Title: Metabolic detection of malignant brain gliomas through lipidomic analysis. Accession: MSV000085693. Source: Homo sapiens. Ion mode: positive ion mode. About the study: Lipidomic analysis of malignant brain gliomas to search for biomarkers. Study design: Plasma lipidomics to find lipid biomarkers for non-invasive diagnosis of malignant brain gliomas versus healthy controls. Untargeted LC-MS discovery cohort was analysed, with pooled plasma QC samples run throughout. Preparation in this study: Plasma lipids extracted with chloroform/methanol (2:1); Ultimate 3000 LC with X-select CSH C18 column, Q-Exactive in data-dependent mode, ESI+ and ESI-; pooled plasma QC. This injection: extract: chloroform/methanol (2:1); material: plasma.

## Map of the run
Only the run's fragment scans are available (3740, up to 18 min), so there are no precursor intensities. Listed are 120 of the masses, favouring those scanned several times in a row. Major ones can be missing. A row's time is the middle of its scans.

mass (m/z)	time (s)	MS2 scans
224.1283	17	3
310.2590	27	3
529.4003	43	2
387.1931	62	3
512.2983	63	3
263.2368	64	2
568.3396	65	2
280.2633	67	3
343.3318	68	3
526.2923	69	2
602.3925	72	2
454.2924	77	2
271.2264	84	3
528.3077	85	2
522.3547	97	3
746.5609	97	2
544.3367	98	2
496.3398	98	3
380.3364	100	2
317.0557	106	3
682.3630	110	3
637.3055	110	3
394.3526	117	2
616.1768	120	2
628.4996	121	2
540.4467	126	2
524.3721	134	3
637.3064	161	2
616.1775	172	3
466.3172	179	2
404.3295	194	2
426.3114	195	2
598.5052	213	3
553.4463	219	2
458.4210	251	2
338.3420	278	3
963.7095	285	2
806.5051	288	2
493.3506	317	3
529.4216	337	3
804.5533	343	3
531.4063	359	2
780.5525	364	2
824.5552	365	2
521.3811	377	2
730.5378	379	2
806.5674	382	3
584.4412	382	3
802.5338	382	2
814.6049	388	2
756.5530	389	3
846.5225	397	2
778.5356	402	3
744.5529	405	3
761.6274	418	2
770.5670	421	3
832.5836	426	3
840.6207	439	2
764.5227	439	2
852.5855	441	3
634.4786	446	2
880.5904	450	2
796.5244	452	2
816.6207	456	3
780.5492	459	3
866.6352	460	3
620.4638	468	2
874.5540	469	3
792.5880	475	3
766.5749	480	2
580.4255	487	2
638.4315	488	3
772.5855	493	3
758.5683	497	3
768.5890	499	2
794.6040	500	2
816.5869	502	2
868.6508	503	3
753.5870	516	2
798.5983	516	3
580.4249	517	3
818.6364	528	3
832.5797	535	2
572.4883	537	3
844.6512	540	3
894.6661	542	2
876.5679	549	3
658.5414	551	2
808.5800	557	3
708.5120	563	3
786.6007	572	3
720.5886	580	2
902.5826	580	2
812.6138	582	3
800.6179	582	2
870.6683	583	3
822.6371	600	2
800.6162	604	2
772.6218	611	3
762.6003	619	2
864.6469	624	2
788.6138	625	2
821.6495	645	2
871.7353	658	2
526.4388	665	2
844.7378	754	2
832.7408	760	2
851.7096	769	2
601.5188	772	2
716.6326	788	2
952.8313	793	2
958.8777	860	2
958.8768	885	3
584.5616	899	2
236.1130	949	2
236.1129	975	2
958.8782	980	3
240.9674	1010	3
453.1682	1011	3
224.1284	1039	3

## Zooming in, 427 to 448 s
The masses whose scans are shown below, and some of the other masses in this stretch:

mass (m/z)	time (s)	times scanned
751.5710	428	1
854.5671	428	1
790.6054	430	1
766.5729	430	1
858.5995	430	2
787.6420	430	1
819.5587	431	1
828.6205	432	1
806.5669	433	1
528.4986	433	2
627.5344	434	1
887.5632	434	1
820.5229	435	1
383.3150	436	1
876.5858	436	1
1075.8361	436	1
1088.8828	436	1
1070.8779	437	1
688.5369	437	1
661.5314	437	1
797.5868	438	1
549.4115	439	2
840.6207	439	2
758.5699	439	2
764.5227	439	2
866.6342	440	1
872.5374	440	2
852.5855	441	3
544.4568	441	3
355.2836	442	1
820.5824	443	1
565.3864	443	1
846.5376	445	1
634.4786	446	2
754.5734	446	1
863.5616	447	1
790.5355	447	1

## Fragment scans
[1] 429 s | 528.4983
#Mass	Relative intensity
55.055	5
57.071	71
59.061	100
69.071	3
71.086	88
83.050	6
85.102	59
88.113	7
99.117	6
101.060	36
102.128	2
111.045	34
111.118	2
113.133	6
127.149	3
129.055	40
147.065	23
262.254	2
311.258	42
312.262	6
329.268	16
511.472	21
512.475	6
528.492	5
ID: C32H66NO4+; most likely C32H62O4 as [M+NH4]+. No structure assigned. (p = 0.90). Class: Fatty Acyls.
Peak formulas, by exact mass:
55.055 = C4H7+
57.071 = C4H9+
71.086 = C5H11+
83.050 = C5H7O+
85.102 = C6H13+
99.117 = C7H15+
101.060 = C5H9O2+
111.045 = C6H7O2+
113.133 = C8H17+
129.055 = C6H9O3+
147.065 = C6H11O4+
329.268 = C19H37O4+
511.472 = C32H63O4+ (NH3 lost)
Possible structures for C32H62O4 [M+NH4]+ (probability):
bis(11-methyldodecyl) hexanedioate, CC(C)CCCCCCCCCCOC(=O)CCCCC(=O)OCCCCCCCCCCC(C)C: 0.16
ditridecyl hexanedioate, CCCCCCCCCCCCCOC(=O)CCCCC(=O)OCCCCCCCCCCCCC: 0.12
something else: 0.72

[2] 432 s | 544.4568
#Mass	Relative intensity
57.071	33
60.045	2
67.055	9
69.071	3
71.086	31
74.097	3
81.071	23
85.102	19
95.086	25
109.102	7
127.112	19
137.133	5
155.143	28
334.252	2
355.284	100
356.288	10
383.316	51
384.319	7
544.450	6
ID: C31H62NO6+; most likely C31H58O6 as [M+NH4]+. No structure assigned. (p = 1.00). Class: Glycerolipids.
Peak formulas, by exact mass:
57.071 = C4H9+
67.055 = C5H7+
71.086 = C5H11+
81.071 = C6H9+
85.102 = C6H13+
95.086 = C7H11+
109.102 = C8H13+
127.112 = C8H15O+
137.133 = C10H17+
155.143 = C10H19O+
355.284 = C21H39O4+
383.316 = C23H43O4+

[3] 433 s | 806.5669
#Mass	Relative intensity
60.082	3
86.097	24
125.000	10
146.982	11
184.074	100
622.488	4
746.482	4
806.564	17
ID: [M+H]+ of PC 38:6, C46H80NO8P. (p = 0.97).
Peak formulas, by exact mass:
86.097 = C5H12N+
125.000 = C2H6O4P+
184.074 = C5H15NO4P+
806.564 = C46H81NO8P+ precursor

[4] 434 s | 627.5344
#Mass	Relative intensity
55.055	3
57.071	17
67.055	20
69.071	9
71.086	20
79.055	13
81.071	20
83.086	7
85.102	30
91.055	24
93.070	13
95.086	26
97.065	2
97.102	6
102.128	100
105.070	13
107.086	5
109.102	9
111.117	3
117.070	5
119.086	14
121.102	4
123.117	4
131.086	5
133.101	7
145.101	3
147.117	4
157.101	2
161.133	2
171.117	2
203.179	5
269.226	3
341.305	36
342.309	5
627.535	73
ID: Tentative composition C41H71O4+. This spectrum alone may not be enough to confirm it. (p = 0.62).
Peak formulas, by exact mass:
57.071 = C4H9+
67.055 = C5H7+
69.071 = C5H9+
71.086 = C5H11+
79.055 = C6H7+
81.071 = C6H9+
83.086 = C6H11+
85.102 = C6H13+
91.055 = C7H7+
93.070 = C7H9+
95.086 = C7H11+
97.102 = C7H13+
105.070 = C8H9+
107.086 = C8H11+
109.102 = C8H13+
117.070 = C9H9+
119.086 = C9H11+
121.102 = C9H13+
131.086 = C10H11+
133.101 = C10H13+
203.179 = C15H23+
341.305 = C21H41O3+
627.535 = C41H71O4+ precursor

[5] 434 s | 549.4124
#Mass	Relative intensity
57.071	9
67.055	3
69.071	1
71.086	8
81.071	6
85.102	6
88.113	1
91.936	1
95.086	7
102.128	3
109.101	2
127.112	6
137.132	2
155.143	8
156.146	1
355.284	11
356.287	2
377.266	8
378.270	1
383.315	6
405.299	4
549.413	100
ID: C31H58NaO6+; most likely C31H58O6 as [M+Na]+. No structure assigned. (p = 1.00). Class: Glycerolipids.
Peak formulas, by exact mass:
57.071 = C4H9+
67.055 = C5H7+
69.071 = C5H9+
71.086 = C5H11+
81.071 = C6H9+
85.102 = C6H13+
95.086 = C7H11+
109.101 = C8H13+
127.112 = C8H15O+
137.132 = C10H17+
155.143 = C10H19O+
377.266 = C21H38NaO4+
405.299 = C23H42NaO4+
549.413 = C31H58NaO6+ precursor

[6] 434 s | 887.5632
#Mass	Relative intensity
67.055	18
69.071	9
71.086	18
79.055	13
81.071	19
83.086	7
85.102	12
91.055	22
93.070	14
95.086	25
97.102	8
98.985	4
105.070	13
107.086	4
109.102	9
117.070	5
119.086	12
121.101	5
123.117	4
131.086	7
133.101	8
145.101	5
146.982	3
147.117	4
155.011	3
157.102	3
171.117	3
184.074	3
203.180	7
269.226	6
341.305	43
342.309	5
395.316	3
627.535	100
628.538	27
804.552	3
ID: Likely the lipid PI 38:4 (C47H83O13P, [M+H]+). (p = 0.76).
Peak formulas, by exact mass:
67.055 = C5H7+
69.071 = C5H9+
71.086 = C5H11+
79.055 = C6H7+
81.071 = C6H9+
83.086 = C6H11+
85.102 = C6H13+
91.055 = C7H7+
93.070 = C7H9+
95.086 = C7H11+
97.102 = C7H13+
105.070 = C8H9+
107.086 = C8H11+
109.102 = C8H13+
117.070 = C9H9+
119.086 = C9H11+
121.101 = C9H13+
123.117 = C9H15+
131.086 = C10H11+
133.101 = C10H13+
145.101 = C11H13+
147.117 = C11H15+
203.180 = C15H23+
269.226 = C20H29+
341.305 = C21H41O3+
627.535 = C41H71O4+

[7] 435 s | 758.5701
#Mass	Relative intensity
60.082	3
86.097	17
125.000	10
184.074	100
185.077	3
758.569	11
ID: Level 3: PC 34:2 | C42H80NO8P | [M+H]+.
Peak formulas, by exact mass:
86.097 = C5H12N+
125.000 = C2H6O4P+
184.074 = C5H15NO4P+
758.569 = C42H81NO8P+ precursor

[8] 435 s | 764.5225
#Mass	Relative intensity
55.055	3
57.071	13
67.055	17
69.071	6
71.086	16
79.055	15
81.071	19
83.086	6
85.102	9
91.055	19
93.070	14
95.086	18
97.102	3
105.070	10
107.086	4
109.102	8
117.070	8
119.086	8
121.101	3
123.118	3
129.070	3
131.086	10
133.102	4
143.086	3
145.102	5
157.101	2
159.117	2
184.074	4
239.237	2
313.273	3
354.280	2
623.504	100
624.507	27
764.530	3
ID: [M+H]+ of PE 38:6, C43H74NO8P (rule-based lipid annotation). Sum composition; the individual chains are not resolved.
Peak formulas, by exact mass:
57.071 = C4H9+
67.055 = C5H7+
69.071 = C5H9+
71.086 = C5H11+
79.055 = C6H7+
81.071 = C6H9+
83.086 = C6H11+
85.102 = C6H13+
91.055 = C7H7+
93.070 = C7H9+
95.086 = C7H11+
105.070 = C8H9+
107.086 = C8H11+
109.102 = C8H13+
117.070 = C9H9+
119.086 = C9H11+
131.086 = C10H11+
133.102 = C10H13+
145.102 = C11H13+
764.530 = C43H75NO8P+ precursor

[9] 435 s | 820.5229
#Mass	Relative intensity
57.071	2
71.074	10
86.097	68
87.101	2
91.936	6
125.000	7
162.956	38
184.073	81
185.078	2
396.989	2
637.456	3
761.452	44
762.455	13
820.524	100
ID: Losses from the precursor: C3H9N to 761.452. By mass alone: 86.097 C5H12N+.

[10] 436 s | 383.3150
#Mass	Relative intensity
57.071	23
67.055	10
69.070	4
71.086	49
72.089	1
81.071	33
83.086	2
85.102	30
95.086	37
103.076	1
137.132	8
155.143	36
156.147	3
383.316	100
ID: Ion formula C23H43O4+; adduct and structure open. (p = 1.00). Class: Glycerolipids. Possibly formed in the source.
Peak formulas, by exact mass:
57.071 = C4H9+
67.055 = C5H7+
69.070 = C5H9+
71.086 = C5H11+
81.071 = C6H9+
85.102 = C6H13+
95.086 = C7H11+
137.132 = C10H17+
155.143 = C10H19O+
383.316 = C23H43O4+ precursor

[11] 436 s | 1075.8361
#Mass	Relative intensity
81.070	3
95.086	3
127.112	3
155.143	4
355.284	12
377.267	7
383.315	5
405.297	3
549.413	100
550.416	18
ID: Comes out with scan 5, and together they fit one molecule, C31H58O6, as [M+Na]+ there and [2M+Na]+ here. So this ion is probably C62H116NaO12+.

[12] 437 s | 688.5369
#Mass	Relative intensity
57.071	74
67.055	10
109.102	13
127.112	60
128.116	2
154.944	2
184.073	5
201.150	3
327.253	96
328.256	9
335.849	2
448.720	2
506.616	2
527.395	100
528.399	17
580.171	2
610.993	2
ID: [M+NH4]+ of C38H70O9; best candidate, uncertain: CCCCCCCC(=O)OCC(COCC(COC(=O)CCCCCCC)OC(=O)CCCCCCC)OC(=O)CCCCCCC. (p = 0.56). Class: Glycerolipids.
Peak formulas, by exact mass:
57.071 = C4H9+
67.055 = C5H7+
109.102 = C8H13+
127.112 = C8H15O+
327.253 = C19H35O4+
527.395 = C30H55O7+
Possible structures for C38H70O9 [M+NH4]+ (probability):
CCCCCCCC(=O)OCC(COCC(COC(=O)CCCCCCC)OC(=O)CCCCCCC)OC(=O)CCCCCCC: 0.56
CCCCCCCC(=O)OCC(O)CC(CCCCCC)C(=O)OC(COC(=O)CCCCCCC)COC(=O)CCCCCCC: 0.05
something else: 0.39

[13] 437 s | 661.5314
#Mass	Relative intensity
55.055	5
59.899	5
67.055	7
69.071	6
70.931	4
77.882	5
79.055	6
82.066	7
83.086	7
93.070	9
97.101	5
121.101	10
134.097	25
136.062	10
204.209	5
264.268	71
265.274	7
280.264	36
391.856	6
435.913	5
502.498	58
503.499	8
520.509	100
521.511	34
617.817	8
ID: Likely the lipid PE-Cer 34:1;O2 (C36H73N2O6P, [M+H]+). (p = 0.78).
Peak formulas, by exact mass:
55.055 = C4H7+
67.055 = C5H7+
69.071 = C5H9+
79.055 = C6H7+
82.066 = C5H8N+
83.086 = C6H11+
93.070 = C7H9+
97.101 = C7H13+
121.101 = C9H13+
134.097 = C9H12N+
264.268 = C18H34N+
280.264 = C18H34NO+
502.498 = C34H64NO+
520.509 = C34H66NO2+

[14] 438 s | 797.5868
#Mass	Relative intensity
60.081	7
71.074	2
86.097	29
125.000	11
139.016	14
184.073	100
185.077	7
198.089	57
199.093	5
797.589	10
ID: Tentative composition C45H83NO8P+.

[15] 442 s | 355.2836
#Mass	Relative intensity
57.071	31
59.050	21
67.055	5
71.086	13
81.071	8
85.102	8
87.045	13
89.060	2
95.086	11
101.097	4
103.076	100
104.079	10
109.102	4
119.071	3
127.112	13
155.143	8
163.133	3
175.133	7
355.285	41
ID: Tentative composition C21H39O4+. A better scan would help confirm this. (p = 0.81).
Peak formulas, by exact mass:
57.071 = C4H9+
59.050 = C3H7O+
67.055 = C5H7+
71.086 = C5H11+
81.071 = C6H9+
85.102 = C6H13+
87.045 = C4H7O2+
95.086 = C7H11+
103.076 = C5H11O2+
127.112 = C8H15O+
155.143 = C10H19O+
175.133 = C9H19O3+
355.285 = C21H39O4+ precursor

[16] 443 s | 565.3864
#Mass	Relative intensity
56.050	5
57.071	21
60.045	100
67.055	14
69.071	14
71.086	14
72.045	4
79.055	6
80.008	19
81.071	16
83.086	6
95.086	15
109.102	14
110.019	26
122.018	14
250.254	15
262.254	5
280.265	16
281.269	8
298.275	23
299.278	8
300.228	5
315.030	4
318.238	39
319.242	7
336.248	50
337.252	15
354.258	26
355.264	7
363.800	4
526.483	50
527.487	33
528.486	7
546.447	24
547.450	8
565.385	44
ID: Comes out with scan 5, and the two masses fit one molecule, C31H58O6, as [M+Na]+ there and [M+K]+ here. That would make the ion C31H58KO6+.

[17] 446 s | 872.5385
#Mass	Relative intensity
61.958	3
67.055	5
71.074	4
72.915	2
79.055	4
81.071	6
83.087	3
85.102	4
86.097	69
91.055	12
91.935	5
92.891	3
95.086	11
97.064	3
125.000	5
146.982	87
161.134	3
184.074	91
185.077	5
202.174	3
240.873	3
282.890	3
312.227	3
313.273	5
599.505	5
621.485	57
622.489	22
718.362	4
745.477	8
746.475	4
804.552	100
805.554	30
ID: By mass alone: 95.086 C7H11+, 91.055 C7H7+, 86.097 C5H12N+, 81.071 C6H9+, 67.055 C5H7+.

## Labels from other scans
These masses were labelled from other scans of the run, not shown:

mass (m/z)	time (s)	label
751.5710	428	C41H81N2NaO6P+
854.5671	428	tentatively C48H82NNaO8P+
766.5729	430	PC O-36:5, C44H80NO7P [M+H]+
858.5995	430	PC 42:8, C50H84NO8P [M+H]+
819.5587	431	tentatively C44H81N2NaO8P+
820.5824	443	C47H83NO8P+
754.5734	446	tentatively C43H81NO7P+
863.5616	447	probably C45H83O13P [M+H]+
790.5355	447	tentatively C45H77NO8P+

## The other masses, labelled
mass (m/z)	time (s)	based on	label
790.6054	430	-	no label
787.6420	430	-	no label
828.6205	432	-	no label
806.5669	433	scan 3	PC 38:6, C46H80NO8P [M+H]+
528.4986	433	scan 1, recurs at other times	probably C32H62O4 [M+NH4]+ (perhaps background, or a peak's tail)
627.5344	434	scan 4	tentatively C41H71O4+
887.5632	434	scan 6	likely PI 38:4, C47H83O13P [M+H]+
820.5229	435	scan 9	no label
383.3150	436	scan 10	C23H43O4+
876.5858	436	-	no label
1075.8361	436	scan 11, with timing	probably [2M+Na]+ of the molecule that gives 549.4115 (C31H58O6)
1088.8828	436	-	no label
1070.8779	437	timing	probably [2M+NH4]+ of the molecule that gives 549.4115 (C31H58O6)
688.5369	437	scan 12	tentatively CCCCCCCC(=O)OCC(COCC(COC(=O)CCCCCCC)OC(=O)CCCCCCC)OC(=O)CCCCCCC, C38H70O9 [M+NH4]+, usually a lab contaminant
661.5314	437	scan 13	likely PE-Cer 34:1;O2, C36H73N2O6P [M+H]+
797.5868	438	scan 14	perhaps an isotope peak of C45H83NO8P+
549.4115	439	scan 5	probably C31H58O6 [M+Na]+
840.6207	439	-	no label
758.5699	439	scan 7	PC 34:2, C42H80NO8P [M+H]+
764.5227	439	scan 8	PE 38:6, C43H74NO8P [M+H]+
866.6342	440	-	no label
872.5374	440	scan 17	no label
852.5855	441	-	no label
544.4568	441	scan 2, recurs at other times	probably C31H58O6 [M+NH4]+ (perhaps background, or a peak's tail)
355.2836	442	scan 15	tentatively C21H39O4+
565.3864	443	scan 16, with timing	probably [M+K]+ of the molecule that gives 549.4115 (C31H58O6)
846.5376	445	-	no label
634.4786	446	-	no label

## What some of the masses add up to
- At 439 s, 4 masses probably come from one molecule, C31H58O6: 549.4115 [M+Na]+, 565.3864 [M+K]+, 1075.8361 [2M+Na]+ and 1070.8779 [2M+NH4]+.